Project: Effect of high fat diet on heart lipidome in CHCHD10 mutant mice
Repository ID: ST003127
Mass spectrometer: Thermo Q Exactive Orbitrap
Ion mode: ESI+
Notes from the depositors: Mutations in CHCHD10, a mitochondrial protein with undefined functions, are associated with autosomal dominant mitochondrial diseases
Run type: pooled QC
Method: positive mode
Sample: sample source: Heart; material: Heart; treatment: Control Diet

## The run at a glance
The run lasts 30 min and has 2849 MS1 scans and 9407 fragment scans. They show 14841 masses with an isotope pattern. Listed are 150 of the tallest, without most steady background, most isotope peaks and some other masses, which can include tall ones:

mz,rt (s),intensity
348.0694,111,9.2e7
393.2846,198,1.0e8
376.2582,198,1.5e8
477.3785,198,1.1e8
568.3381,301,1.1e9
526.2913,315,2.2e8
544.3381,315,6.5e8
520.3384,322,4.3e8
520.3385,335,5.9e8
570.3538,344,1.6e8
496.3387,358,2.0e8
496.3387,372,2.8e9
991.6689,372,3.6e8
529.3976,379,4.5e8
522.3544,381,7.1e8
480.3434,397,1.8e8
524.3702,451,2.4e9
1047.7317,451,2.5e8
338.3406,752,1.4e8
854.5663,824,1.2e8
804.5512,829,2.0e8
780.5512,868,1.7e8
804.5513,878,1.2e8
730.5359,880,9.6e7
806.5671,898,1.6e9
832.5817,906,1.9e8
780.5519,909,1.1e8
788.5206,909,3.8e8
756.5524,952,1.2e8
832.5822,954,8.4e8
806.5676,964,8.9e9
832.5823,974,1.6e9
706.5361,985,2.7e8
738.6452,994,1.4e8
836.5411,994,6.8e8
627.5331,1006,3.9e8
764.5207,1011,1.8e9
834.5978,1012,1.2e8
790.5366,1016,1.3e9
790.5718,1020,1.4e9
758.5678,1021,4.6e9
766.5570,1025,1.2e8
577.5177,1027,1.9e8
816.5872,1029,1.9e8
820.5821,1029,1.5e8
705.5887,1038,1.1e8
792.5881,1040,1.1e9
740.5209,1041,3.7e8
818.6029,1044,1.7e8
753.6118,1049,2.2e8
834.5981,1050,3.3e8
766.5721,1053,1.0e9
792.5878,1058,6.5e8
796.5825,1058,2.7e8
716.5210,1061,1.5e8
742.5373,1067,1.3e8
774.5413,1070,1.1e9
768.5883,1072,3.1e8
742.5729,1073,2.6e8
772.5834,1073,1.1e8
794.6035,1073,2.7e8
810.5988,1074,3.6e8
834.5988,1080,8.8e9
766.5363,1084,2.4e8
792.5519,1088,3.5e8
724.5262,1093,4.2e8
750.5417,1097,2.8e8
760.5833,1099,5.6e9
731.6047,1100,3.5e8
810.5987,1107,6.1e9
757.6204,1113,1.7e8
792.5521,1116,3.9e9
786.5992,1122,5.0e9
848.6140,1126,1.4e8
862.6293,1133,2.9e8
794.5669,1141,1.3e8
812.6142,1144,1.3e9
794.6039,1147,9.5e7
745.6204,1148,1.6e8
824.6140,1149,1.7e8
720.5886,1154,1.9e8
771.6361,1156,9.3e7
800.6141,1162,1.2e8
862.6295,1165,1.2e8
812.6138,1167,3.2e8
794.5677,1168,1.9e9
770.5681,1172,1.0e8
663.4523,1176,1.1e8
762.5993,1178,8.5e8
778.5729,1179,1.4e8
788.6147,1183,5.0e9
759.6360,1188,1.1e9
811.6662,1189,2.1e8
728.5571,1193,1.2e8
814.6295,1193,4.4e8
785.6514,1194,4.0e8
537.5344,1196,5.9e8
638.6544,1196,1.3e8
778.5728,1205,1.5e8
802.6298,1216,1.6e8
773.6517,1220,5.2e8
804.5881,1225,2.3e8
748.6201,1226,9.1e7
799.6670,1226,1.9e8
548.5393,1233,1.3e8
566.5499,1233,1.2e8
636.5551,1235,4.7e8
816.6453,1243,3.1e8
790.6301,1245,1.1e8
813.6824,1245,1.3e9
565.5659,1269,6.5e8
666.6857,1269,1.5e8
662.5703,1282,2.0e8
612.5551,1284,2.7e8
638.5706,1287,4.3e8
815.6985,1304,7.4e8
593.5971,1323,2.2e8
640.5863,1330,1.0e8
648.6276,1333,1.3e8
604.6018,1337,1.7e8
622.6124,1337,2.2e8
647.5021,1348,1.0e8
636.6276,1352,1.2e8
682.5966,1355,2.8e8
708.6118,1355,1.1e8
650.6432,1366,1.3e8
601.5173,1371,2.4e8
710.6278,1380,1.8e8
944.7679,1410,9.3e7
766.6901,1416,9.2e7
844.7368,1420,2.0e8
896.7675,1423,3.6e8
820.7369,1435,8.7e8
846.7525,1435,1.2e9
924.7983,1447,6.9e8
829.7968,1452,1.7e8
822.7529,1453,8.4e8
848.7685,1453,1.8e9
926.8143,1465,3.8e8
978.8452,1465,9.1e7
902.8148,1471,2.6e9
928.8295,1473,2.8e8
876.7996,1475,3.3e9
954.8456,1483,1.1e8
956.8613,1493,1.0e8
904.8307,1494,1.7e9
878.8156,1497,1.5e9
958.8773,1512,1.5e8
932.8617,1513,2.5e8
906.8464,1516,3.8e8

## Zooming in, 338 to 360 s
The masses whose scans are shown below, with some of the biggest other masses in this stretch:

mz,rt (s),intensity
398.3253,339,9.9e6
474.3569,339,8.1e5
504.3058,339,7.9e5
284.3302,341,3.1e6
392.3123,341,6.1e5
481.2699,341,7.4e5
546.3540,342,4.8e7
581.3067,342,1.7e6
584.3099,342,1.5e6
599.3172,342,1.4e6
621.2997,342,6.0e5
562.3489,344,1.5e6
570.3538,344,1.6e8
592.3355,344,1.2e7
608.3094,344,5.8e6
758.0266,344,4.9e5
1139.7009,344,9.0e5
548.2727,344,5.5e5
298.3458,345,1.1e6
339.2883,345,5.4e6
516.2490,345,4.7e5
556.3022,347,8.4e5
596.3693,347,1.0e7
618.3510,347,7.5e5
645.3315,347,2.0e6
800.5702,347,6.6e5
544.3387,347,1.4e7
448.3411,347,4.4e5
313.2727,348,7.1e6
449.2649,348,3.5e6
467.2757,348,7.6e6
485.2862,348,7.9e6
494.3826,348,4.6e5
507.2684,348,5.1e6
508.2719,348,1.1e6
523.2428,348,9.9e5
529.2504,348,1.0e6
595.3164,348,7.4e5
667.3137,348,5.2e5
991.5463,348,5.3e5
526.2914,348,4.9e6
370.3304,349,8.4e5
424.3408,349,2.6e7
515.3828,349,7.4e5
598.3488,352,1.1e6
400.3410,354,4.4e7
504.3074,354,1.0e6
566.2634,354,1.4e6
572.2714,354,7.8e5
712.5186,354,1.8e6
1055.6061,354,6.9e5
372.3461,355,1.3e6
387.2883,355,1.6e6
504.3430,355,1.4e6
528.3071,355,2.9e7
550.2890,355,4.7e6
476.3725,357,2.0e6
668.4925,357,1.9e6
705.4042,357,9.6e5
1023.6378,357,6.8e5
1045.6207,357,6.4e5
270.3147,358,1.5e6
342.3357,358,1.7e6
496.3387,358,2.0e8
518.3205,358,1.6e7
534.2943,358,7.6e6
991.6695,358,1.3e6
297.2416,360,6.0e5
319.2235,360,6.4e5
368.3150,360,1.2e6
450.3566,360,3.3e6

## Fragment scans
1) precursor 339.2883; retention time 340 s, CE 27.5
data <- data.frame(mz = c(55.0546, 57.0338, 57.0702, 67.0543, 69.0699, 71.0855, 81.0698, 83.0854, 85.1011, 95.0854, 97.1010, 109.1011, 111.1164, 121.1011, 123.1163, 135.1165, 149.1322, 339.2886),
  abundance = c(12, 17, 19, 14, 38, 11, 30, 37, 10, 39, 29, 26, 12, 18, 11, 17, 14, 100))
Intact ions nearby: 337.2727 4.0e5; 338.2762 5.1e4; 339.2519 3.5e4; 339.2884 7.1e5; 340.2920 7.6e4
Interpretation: Ion formula C21H39O3+; adduct and structure open. Confidence 1.00. Class: Glycerolipids. Possibly formed in the source.
Peaks: 55.0546 C4H7+; 57.0338 C3H5O+; 57.0702 C4H9+; 67.0543 C5H7+; 69.0699 C5H9+; 71.0855 C5H11+; 81.0698 C6H9+; 83.0854 C6H11+; 85.1011 C6H13+; 95.0854 C7H11+; 97.1010 C7H13+; 109.1011 C8H13+; 111.1164 C8H15+; 121.1011 C9H13+; 123.1163 C9H15+; 135.1165 C10H15+; 149.1322 C11H17+; 339.2886 C21H39O3+ precursor

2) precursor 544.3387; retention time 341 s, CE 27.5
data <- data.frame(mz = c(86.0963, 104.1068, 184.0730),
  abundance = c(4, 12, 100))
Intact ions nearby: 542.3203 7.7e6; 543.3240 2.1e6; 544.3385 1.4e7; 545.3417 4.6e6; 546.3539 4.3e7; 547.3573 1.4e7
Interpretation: [M+H]+ of LPC 20:4, C28H50NO7P (rule-based lipid annotation). The chain is known only by its carbons and double bonds.
Peaks: 86.0963 C5H12N+; 104.1068 C5H14NO+

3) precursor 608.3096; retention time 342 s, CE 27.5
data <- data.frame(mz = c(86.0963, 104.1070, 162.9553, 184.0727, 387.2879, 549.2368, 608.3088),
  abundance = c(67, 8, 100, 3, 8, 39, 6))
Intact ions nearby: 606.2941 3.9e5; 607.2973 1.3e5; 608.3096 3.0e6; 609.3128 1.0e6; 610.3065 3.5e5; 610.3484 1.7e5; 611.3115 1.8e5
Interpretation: Tentatively the lipid LPC 22:5 (C30H52NO7P, [M+K]+). Confidence 0.57.
Peaks: 86.0963 C5H12N+; 104.1070 C5H14NO+; 162.9553 C2H5KO4P+; 387.2879 C25H39O3+; 549.2368 C27H43KO7P+ (C3H9N lost); 608.3088 C30H52KNO7P+ precursor

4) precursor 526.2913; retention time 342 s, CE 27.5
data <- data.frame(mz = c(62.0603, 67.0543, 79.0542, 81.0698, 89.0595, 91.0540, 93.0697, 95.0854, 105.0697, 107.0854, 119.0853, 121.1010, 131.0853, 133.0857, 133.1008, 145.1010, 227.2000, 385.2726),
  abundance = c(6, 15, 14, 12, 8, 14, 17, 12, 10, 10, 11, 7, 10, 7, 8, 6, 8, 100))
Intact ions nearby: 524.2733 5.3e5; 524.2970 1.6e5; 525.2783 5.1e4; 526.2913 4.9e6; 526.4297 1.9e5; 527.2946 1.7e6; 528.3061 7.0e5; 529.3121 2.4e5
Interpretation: Fragments are those of a lysophosphatidylethanolamine. Mass fits LPE 22:6, C27H44NO7P, as [M+H]+. Double-bond position and branching are not determined.
Peaks: 62.0603 C2H8NO+; 67.0543 C5H7+; 79.0542 C6H7+; 81.0698 C6H9+; 91.0540 C7H7+; 93.0697 C7H9+; 95.0854 C7H11+; 105.0697 C8H9+; 107.0854 C8H11+; 119.0853 C9H11+; 121.1010 C9H13+; 131.0853 C10H11+; 133.1008 C10H13+; 145.1010 C11H13+; 227.2000 C14H27O2+; 385.2726 C25H37O3+

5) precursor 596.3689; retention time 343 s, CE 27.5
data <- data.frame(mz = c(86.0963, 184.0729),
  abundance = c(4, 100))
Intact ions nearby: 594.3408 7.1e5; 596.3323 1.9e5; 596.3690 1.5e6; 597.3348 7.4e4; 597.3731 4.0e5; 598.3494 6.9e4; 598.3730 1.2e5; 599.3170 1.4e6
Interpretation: [M+H]+ of LPC 24:6, C32H54NO7P. Confidence 0.99.

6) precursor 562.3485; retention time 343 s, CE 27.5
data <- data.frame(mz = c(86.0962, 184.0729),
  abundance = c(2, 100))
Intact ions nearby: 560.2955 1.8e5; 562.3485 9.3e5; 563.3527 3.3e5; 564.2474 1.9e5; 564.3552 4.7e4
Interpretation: Likely the lipid PC 20:2 (C28H52NO8P, [M+H]+). Confidence 0.72.

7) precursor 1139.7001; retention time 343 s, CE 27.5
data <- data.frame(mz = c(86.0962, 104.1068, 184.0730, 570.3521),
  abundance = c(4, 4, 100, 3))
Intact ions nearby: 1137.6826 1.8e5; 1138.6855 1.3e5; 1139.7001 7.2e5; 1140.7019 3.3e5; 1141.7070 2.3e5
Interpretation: Best ion formula, uncertain: C60H105N2O14P2+. Confidence 0.59.
Peaks: 104.1068 C5H14NO+

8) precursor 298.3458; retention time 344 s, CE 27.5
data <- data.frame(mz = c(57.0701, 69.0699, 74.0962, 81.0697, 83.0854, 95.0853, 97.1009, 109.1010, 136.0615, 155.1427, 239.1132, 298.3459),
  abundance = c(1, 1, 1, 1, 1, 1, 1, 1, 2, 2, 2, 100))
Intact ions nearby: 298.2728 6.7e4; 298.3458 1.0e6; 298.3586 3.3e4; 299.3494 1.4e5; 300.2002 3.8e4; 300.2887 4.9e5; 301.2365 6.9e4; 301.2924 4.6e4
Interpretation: Best ion formula, uncertain: C20H44N+. This scan alone may not settle the call.

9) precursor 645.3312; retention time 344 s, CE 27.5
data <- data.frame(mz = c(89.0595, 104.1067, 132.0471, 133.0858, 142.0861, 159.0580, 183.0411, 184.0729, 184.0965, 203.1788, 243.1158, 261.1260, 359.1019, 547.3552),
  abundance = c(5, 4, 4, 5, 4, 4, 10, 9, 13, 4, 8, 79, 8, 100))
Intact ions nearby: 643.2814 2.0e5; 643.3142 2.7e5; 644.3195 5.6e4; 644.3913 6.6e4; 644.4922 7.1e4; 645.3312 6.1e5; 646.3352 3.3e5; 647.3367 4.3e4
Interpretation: [M+H]+ of C31H53N2O8PS; probably CCCCCC=CCC=CCC=CCC=CCCCC(=O)SCCNC(=O)CCNC(=O)C(O)C(C)(C)COP(=O)(O)O or a near isomer. Confidence 0.71. Class: Carboxylic acids and derivatives.
Peaks: 104.1067 C5H14NO+; 142.0861 C7H12NO2+; 159.0580 C6H11N2OS+; 183.0411 C5H12O5P+; 184.0965 C9H14NO3+; 203.1788 C15H23+; 359.1019 C11H24N2O7PS+; 547.3552 C31H51N2O4S+ (H3PO4 lost)

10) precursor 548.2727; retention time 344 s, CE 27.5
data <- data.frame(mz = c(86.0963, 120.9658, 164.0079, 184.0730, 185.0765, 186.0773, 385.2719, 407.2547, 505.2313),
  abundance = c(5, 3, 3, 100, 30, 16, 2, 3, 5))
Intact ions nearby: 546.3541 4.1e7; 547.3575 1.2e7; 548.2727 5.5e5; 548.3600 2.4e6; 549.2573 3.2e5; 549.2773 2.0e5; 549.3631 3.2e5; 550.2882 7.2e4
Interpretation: Ion formula C27H44NNaO7P+; adduct and structure open. Confidence 0.94. Class: Glycerophospholipids. This scan alone may not settle the call. The spectrum may be mixed.
Peaks: 86.0963 C5H12N+; 505.2313 C25H39NaO7P+ (C2H5N lost)

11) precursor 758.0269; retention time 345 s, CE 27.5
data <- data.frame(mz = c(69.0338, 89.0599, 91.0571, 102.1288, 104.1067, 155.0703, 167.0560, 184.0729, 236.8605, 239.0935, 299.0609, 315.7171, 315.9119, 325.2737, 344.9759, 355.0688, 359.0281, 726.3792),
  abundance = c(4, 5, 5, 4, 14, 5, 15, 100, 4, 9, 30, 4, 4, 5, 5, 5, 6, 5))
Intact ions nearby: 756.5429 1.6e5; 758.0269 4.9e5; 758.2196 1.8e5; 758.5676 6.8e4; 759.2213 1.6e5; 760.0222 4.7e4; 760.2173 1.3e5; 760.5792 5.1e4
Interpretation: Small ions: 167.0560 C6H7N4O2+, 104.1067 C5H14NO+, 89.0599 C4H9O2+.

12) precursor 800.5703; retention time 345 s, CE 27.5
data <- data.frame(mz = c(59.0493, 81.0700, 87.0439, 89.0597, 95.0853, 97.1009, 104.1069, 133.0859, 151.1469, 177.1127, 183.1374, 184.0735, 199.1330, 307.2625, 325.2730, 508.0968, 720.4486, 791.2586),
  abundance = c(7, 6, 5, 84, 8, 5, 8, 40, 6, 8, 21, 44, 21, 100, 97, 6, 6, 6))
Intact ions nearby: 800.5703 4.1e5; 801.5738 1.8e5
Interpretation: Small ions: 133.0859 C6H13O3+, 104.1069 C5H14NO+, 97.1009 C7H13+, 95.0853 C7H11+, 89.0597 C4H9O2+, 81.0700 C6H9+, 59.0493 C3H7O+.

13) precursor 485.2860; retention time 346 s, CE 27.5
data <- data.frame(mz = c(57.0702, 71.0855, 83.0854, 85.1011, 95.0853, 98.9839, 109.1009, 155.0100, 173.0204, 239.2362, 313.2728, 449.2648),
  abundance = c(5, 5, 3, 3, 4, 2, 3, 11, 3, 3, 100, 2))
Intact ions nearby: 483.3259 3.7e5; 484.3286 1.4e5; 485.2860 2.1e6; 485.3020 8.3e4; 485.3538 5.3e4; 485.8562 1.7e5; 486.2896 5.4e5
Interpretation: [M+H]+ of C22H45O9P. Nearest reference: LPG 16:0; the fit is partial. Belongs to lysophosphatidylglycerol.
Peaks: 109.1009 C8H13+; 155.0100 C3H8O5P+; 173.0204 C3H10O6P+; 239.2362 C16H31O+; 313.2728 C19H37O3+; 449.2648 C22H42O7P+ (2 H2O lost)

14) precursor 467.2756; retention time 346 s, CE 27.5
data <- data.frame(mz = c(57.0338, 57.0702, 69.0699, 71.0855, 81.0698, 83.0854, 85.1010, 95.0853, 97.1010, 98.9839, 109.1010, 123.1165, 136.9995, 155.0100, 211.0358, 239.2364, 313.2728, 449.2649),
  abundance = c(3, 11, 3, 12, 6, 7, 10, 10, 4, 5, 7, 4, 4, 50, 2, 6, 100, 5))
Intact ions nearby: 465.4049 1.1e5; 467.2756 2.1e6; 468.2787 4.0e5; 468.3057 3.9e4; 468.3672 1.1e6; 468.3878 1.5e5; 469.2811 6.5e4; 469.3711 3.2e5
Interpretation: Best ion formula, uncertain: C22H44O8P+. Confidence 0.68. Class: Glycerophospholipids.
Peaks: 57.0702 C4H9+; 71.0855 C5H11+; 81.0698 C6H9+; 83.0854 C6H11+; 85.1010 C6H13+; 95.0853 C7H11+; 97.1010 C7H13+; 98.9839 H4O4P+; 109.1010 C8H13+; 123.1165 C9H15+; 155.0100 C3H8O5P+; 239.2364 C16H31O+; 313.2728 C19H37O3+; 449.2649 C22H42O7P+ (H2O lost)

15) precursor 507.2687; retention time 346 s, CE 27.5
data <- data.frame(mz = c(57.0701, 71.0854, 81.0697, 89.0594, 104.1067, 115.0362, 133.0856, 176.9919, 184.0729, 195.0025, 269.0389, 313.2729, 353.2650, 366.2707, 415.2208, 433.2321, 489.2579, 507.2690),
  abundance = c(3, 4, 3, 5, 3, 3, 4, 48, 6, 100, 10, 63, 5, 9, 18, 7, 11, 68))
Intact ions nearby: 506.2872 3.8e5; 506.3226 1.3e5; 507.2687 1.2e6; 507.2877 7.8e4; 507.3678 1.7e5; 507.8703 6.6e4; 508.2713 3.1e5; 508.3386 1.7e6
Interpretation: Comes out with scan 13, and the two masses fit one molecule, C22H45O9P, as [M+H]+ there and [M+Na]+ here. [M+Na]+ of LPG 16:0, C22H45O9P. Confidence 0.92.
Peaks: 89.0594 C4H9O2+; 133.0856 C6H13O3+; 176.9919 C3H7NaO5P+; 195.0025 C3H9NaO6P+; 313.2729 C19H37O3+; 353.2650 C19H38NaO4+; 415.2208 C19H37NaO6P+ (C3H8O3 lost); 433.2321 C19H39NaO7P+ (C3H6O2 lost); 489.2579 C22H43NaO8P+ (H2O lost); 507.2690 C22H45NaO9P+ precursor

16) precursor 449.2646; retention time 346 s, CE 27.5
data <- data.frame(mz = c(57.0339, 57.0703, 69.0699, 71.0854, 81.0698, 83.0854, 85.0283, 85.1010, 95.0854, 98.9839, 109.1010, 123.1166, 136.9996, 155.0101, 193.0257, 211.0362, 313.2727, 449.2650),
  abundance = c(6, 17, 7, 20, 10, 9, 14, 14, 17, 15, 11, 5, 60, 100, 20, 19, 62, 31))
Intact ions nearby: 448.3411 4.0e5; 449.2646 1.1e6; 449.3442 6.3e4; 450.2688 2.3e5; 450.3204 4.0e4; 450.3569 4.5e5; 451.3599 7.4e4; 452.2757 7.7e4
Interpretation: Appears at about the same time as scan 13, and together they fit one molecule, C22H45O9P, as [M+H]+ there and [M+H-2H2O]+ here. Going by this scan only: Ranked ion formulas (unconfirmed): C22H42O7P+, score 0.51. Top candidate: [M+H]+ of C22H41O7P. If C22H42O7P+: assigned ions: 313.2727 C19H37O3+, 211.0362 C6H12O6P+, 193.0257 C6H10O5P+, 155.0101 C3H8O5P+, 136.9996 C3H6O4P+, 123.1166 C9H15+, 109.1010 C8H13+, 98.9839 H4O4P+, 95.0854 C7H11+, 85.1010 C6H13+, 85.0283 C4H5O2+, 83.0854 C6H11+, 81.0698 C6H9+, 71.0854 C5H11+, 69.0699 C5H9+, 57.0703 C4H9+, 57.0339 C3H5O+.

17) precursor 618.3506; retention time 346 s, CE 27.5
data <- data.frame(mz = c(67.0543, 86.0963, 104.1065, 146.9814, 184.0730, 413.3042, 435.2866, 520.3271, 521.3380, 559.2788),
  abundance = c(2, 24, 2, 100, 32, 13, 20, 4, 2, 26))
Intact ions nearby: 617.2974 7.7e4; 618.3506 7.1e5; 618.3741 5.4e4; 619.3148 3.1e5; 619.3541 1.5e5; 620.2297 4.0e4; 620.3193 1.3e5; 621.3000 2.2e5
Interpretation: Comes out with scan 5, and together they fit one molecule, C32H54NO7P, as [M+H]+ there and [M+Na]+ here. [M+Na]+ of LPC 24:6, C32H54NO7P. This ion alone may not settle the call. Confidence 0.93.
Peaks: 86.0963 C5H12N+; 146.9814 C2H5NaO4P+; 413.3042 C27H41O3+; 559.2788 C29H45NaO7P+ (C3H9N lost)

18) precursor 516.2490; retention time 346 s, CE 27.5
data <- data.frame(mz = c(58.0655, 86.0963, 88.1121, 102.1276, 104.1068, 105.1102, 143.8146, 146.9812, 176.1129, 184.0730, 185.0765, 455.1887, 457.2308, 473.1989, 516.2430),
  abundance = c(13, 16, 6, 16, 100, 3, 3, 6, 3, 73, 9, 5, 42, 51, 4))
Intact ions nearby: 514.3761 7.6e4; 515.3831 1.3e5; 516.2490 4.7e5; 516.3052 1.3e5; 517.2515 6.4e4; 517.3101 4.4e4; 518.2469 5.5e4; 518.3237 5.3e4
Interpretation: Small ions: 104.1068 C5H14NO+, 102.1276 C6H16N+, 88.1121 C5H14N+, 86.0963 C5H12N+, 58.0655 C3H8N+.

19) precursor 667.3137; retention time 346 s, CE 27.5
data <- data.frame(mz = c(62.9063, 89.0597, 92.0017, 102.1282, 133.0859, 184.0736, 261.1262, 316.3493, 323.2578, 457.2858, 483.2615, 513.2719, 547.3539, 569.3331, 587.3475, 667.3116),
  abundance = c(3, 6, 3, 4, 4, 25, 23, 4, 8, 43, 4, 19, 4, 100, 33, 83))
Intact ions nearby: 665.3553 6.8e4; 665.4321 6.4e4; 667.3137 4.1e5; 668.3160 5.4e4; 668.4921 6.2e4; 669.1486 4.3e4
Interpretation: Comes out with scan 9, and the two masses fit one molecule, C31H53N2O8PS, as [M+H]+ there and [M+Na]+ here. [M+Na]+ of C31H53N2O8PS; a weak lead is CCCCCC=CCC=CCC=CCC=CCCCC(=O)SCCNC(=O)CCNC(=O)C(O)C(C)(C)COP(=O)(O)O or something close to it. Confidence 0.66. Class: Carboxylic acids and derivatives. This ion alone may not settle the call.
Peaks: 102.1282 C6H16N+; 547.3539 C29H52N2NaO4S+; 587.3475 C31H52N2NaO5S+ (HPO3 lost); 667.3116 C31H53N2NaO8PS+ precursor

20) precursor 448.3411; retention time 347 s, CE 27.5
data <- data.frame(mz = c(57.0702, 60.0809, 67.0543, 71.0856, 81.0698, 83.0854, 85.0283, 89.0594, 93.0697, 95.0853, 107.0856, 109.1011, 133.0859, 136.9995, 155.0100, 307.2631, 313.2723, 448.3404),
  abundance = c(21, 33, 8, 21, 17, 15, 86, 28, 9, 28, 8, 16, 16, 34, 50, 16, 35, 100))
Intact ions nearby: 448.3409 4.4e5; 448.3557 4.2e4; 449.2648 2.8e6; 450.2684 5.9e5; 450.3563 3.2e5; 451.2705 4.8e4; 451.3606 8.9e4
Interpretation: Fragments are those of a acylcarnitine. Mass fits CAR 20:4, C27H45NO4, as [M+H]+.
Peaks: 57.0702 C4H9+; 60.0809 C3H10N+; 67.0543 C5H7+; 71.0856 C5H11+; 81.0698 C6H9+; 83.0854 C6H11+; 85.0283 C4H5O2+; 93.0697 C7H9+; 95.0853 C7H11+; 107.0856 C8H11+; 109.1011 C8H13+; 307.2631 C20H35O2+; 313.2723 C19H37O3+; 448.3404 C27H46NO4+ precursor

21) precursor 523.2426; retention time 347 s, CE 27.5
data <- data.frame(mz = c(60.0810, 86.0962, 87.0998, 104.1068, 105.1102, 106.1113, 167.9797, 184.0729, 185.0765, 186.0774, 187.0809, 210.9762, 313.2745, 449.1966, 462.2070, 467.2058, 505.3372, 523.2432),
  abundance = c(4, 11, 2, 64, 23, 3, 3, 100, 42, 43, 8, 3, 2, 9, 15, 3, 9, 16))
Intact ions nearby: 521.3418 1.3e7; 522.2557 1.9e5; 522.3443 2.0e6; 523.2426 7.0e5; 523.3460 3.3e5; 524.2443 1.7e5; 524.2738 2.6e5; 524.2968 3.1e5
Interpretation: Comes out with scan 15, and together they fit one molecule, C22H45O9P, as [M+Na]+ there and [M+K]+ here. Going by this scan only: Small ions: 104.1068 C5H14NO+, 86.0962 C5H12N+.

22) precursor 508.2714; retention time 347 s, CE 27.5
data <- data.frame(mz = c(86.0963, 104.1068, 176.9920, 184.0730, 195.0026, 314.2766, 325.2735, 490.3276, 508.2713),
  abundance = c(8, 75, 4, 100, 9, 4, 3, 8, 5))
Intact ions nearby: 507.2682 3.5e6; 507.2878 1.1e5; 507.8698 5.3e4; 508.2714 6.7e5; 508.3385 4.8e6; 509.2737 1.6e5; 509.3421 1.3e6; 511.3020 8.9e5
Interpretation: Small ions: 104.1068 C5H14NO+, 86.0963 C5H12N+. The spectrum may be mixed.

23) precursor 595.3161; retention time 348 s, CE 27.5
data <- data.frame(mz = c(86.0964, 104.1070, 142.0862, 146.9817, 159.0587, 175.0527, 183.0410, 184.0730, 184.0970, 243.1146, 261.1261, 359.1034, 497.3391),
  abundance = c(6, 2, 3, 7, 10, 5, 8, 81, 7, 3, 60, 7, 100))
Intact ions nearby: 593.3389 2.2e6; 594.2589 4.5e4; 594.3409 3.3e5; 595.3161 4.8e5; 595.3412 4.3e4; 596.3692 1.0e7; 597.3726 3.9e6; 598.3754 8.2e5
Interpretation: Likely formula C27H51N2O8PS ([M+H]+, ion C27H52N2O8PS+). Confidence 0.93. Class: Carboxylic acids and derivatives.
Possible structures for C27H51N2O8PS [M+H]+ (probability): CCCCCCC=CCCCCCCCC(=O)SCCNC(=O)CCNC(=O)C(O)C(C)(C)COP(=O)(O)O 0.33; other 0.67
Peaks: 86.0964 C5H12N+; 159.0587 C6H11N2OS+; 175.0527 C6H11N2O2S+; 183.0410 C5H12O5P+; 184.0970 C9H14NO3+; 359.1034 C11H24N2O7PS+; 497.3391 C27H49N2O4S+ (H3PO4 lost)

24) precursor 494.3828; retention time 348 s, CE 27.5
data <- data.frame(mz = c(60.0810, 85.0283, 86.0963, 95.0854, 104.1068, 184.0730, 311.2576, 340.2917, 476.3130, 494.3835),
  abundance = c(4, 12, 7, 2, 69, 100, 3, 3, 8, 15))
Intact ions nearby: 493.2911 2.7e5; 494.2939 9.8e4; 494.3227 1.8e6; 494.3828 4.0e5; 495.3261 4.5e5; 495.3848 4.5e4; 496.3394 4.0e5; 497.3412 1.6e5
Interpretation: Small ions: 104.1068 C5H14NO+, 86.0963 C5H12N+, 85.0283 C4H5O2+. The spectrum may be mixed.

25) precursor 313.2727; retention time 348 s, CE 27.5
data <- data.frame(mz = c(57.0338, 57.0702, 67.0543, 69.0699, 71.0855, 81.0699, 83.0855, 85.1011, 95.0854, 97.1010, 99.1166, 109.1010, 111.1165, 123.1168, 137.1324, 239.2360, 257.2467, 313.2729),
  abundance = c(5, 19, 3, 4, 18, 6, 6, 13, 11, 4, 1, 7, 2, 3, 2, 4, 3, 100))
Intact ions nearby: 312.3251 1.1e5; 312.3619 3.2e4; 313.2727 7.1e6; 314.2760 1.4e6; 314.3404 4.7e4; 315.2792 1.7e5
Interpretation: Appears at about the same time as scan 15, whose fragments include this mass, so it may be a piece formed before the scan. Going by this scan only: Ion formula C19H37O3+; adduct and structure open. Confidence 1.00. Class: Glycerolipids.
Peaks: 57.0338 C3H5O+; 57.0702 C4H9+; 67.0543 C5H7+; 69.0699 C5H9+; 71.0855 C5H11+; 81.0699 C6H9+; 83.0855 C6H11+; 85.1011 C6H13+; 95.0854 C7H11+; 97.1010 C7H13+; 99.1166 C7H15+; 109.1010 C8H13+; 111.1165 C8H15+; 123.1168 C9H15+; 137.1324 C10H17+; 239.2360 C16H31O+ (C3H6O2 lost); 257.2467 C16H33O2+ (C3H4O lost); 313.2729 C19H37O3+ precursor

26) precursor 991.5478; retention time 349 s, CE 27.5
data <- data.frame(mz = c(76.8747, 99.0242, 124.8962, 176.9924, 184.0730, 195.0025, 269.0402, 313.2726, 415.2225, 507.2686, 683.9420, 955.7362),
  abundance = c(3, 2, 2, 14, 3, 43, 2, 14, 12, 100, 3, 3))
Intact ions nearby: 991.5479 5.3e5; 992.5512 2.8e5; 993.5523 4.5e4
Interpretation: Comes out with scan 15, and together they fit one molecule, C22H45O9P, as [M+Na]+ there and [2M+Na]+ here. The ion is then C44H90NaO18P2+.
Peaks: 176.9924 C3H7NaO5P+; 195.0025 C3H9NaO6P+; 313.2726 C19H37O3+

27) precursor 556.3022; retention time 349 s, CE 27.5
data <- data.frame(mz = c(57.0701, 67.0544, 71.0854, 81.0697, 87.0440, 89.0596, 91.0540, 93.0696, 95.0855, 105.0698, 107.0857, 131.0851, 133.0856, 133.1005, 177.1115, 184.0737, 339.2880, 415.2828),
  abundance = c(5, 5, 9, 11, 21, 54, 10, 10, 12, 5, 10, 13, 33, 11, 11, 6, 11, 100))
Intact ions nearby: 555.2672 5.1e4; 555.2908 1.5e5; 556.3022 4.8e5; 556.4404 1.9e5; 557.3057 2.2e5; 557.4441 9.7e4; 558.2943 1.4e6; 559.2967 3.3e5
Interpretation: Best ion formula, uncertain: C28H47NO8P+. Confidence 0.77. Class: Glycerophospholipids.
Peaks: 57.0701 C4H9+; 67.0544 C5H7+; 71.0854 C5H11+; 81.0697 C6H9+; 87.0440 C4H7O2+; 91.0540 C7H7+; 93.0696 C7H9+; 95.0855 C7H11+; 105.0698 C8H9+; 107.0857 C8H11+; 131.0851 C10H11+; 133.1005 C10H13+; 339.2880 C21H39O3+; 415.2828 C26H39O4+

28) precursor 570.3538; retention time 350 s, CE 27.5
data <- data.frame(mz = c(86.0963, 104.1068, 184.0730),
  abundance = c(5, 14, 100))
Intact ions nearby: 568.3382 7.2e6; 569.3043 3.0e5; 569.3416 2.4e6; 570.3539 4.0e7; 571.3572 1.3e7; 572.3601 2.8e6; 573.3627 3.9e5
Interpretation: Elutes with scan 3, and together they fit one molecule, C30H52NO7P, as [M+K]+ there and [M+H]+ here. [M+H]+ of LPC 22:5, C30H52NO7P (rule-based lipid annotation).
Peaks: 86.0963 C5H12N+; 104.1068 C5H14NO+

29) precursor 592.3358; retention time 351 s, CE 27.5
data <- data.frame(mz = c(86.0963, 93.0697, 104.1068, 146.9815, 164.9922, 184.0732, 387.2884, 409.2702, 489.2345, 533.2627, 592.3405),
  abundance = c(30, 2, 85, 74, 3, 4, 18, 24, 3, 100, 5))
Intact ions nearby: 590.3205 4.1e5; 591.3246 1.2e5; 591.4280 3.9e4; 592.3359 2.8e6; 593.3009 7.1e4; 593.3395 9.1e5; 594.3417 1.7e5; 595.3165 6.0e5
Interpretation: Comes out with scan 28, and the two masses fit one molecule, C30H52NO7P, as [M+H]+ there and [M+Na]+ here. Likely the lipid LPC 22:5 (C30H52NO7P, [M+Na]+). Confidence 0.80.
Peaks: 86.0963 C5H12N+; 104.1068 C5H14NO+; 146.9815 C2H5NaO4P+; 387.2884 C25H39O3+; 533.2627 C27H43NaO7P+ (C3H9N lost); 592.3405 C30H52NNaO7P+ precursor

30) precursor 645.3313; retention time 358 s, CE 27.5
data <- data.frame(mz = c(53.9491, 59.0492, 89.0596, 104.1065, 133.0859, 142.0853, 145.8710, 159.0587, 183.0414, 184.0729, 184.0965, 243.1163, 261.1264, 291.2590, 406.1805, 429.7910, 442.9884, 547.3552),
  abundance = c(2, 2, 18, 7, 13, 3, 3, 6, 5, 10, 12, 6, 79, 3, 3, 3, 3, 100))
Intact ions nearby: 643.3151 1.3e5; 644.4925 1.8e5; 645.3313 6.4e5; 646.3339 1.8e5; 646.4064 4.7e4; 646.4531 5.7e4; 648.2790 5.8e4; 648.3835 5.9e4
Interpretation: [M+H]+ of C31H53N2O8PS; probably CCCCCC=CCC=CCC=CCC=CCCCC(=O)SCCNC(=O)CCNC(=O)C(O)C(C)(C)COP(=O)(O)O or a near isomer. Confidence 0.71. Class: Carboxylic acids and derivatives.
Peaks: 104.1065 C5H14NO+; 159.0587 C6H11N2OS+; 183.0414 C5H12O5P+; 184.0965 C9H14NO3+; 547.3552 C31H51N2O4S+ (H3PO4 lost)

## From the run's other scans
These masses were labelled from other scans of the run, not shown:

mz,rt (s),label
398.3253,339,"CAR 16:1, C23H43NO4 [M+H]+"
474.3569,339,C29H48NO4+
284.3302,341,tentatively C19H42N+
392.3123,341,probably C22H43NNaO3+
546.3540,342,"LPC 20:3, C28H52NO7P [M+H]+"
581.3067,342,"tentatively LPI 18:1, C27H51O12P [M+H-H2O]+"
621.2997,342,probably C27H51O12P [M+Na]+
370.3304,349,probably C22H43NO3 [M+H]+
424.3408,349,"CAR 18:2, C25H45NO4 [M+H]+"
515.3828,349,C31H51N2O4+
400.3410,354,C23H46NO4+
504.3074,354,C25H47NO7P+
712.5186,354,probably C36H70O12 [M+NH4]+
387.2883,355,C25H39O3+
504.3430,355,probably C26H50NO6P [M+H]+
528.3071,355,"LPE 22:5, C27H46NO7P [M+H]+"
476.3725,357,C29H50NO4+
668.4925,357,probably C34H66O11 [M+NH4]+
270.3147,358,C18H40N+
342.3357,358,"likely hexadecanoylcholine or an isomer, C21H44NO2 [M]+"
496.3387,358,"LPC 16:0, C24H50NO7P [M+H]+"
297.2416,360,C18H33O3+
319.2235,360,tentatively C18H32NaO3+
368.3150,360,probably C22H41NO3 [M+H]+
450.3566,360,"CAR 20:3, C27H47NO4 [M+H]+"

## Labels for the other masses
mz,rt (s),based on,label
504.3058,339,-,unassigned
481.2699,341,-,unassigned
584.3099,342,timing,probably [M+K]+ of the molecule that gives 546.3540 (LPC 20:3)
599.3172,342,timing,probably [M+H]+ of the molecule that gives 581.3067 (tentatively LPI 18:1)
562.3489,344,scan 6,"likely PC 20:2, C28H52NO8P [M+H]+"
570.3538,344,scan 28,"LPC 22:5, C30H52NO7P [M+H]+"
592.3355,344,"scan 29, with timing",probably [M+Na]+ of the molecule that gives 570.3538 (LPC 22:5)
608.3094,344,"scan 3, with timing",probably [M+K]+ of the molecule that gives 570.3538 (LPC 22:5)
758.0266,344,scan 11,unassigned
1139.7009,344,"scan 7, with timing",probably [2M+H]+ of the molecule that gives 570.3538 (LPC 22:5)
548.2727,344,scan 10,probably C27H44NNaO7P+ (the spectrum may be mixed)
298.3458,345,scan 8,tentatively C20H44N+
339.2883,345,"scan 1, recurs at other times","C21H39O3+ (perhaps background, or a peak's tail)"
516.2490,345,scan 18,unassigned
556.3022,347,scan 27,tentatively C28H47NO8P+
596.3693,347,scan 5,"LPC 24:6, C32H54NO7P [M+H]+"
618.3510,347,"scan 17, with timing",probably [M+Na]+ of the molecule that gives 596.3693 (LPC 24:6)
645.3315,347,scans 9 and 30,"likely CCCCCC=CCC=CCC=CCC=CCCCC(=O)SCCNC(=O)CCNC(=O)C(O)C(C)(C)COP(=O)(O)O or an isomer, C31H53N2O8PS [M+H]+"
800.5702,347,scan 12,unassigned
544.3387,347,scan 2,"LPC 20:4, C28H50NO7P [M+H]+"
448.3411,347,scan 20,"CAR 20:4, C27H45NO4 [M+H]+"
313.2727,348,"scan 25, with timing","C19H37O3+, probably an in-source fragment of the molecule that gives 507.2684 (LPG 16:0)"
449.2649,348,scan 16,unassigned
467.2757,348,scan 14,tentatively C22H44O8P+
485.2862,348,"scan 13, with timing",probably [M+H]+ of the molecule that gives 507.2684 (LPG 16:0)
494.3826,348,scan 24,unassigned
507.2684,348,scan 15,"LPG 16:0, C22H45O9P [M+Na]+"
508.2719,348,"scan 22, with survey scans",probably an isotope peak of 507.2684
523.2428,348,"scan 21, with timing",probably [M+K]+ of the molecule that gives 507.2684 (LPG 16:0)
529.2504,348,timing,probably [M+2Na-H]+ of the molecule that gives 507.2684 (LPG 16:0)
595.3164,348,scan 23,probably C27H51N2O8PS [M+H]+
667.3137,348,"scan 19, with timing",probably [M+Na]+ of the molecule that gives 645.3315 (C31H53N2O8PS)
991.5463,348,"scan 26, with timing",probably [2M+Na]+ of the molecule that gives 507.2684 (LPG 16:0)
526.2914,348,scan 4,"LPE 22:6, C27H44NO7P [M+H]+"
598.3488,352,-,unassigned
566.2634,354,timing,probably [M+K]+ of the molecule that gives 528.3071 (LPE 22:5)
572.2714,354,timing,probably [M+2Na-H]+ of the molecule that gives 528.3071 (LPE 22:5)
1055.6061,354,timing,probably [2M+H]+ of the molecule that gives 528.3071 (LPE 22:5)
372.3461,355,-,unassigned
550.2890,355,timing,probably [M+Na]+ of the molecule that gives 528.3071 (LPE 22:5)
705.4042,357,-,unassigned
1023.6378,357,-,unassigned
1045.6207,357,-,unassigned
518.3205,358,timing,probably [M+Na]+ of the molecule that gives 496.3387 (LPC 16:0)
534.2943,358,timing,probably [M+K]+ of the molecule that gives 496.3387 (LPC 16:0)
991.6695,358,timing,probably [2M+H]+ of the molecule that gives 496.3387 (LPC 16:0)

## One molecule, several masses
- At 342 s, 2 masses probably come from one molecule, LPC 20:3 (C28H52NO7P): 546.3540 [M+H]+ and 584.3099 [M+K]+.
- At 342 s, 2 masses probably come from one molecule, tentatively LPI 18:1 (C27H51O12P): 581.3067 [M+H-H2O]+ and 599.3172 [M+H]+.
- At 344 s, 4 masses probably come from one molecule, LPC 22:5 (C30H52NO7P): 570.3538 [M+H]+, 592.3355 [M+Na]+, 608.3094 [M+K]+ and 1139.7009 [2M+H]+.
- At 347 s, 2 masses probably come from one molecule, LPC 24:6 (C32H54NO7P): 596.3693 [M+H]+ and 618.3510 [M+Na]+.
- At 347 s, 2 masses probably come from one molecule, likely CCCCCC=CCC=CCC=CCC=CCCCC(=O)SCCNC(=O)CCNC(=O)C(O)C(C)(C)COP(=O)(O)O or an isomer (C31H53N2O8PS): 645.3315 [M+H]+ and 667.3137 [M+Na]+.
- At 348 s, 6 masses probably come from one molecule, LPG 16:0 (C22H45O9P): 507.2684 [M+Na]+, 485.2862 [M+H]+, 523.2428 [M+K]+, 529.2504 [M+2Na-H]+, 991.5463 [2M+Na]+ and 313.2727 fragment.
- At 355 s, 5 masses probably come from one molecule, LPE 22:5 (C27H46NO7P): 528.3071 [M+H]+, 550.2890 [M+Na]+, 566.2634 [M+K]+, 572.2714 [M+2Na-H]+ and 1055.6061 [2M+H]+.
- At 358 s, 4 masses probably come from one molecule, LPC 16:0 (C24H50NO7P): 496.3387 [M+H]+, 518.3205 [M+Na]+, 534.2943 [M+K]+ and 991.6695 [2M+H]+.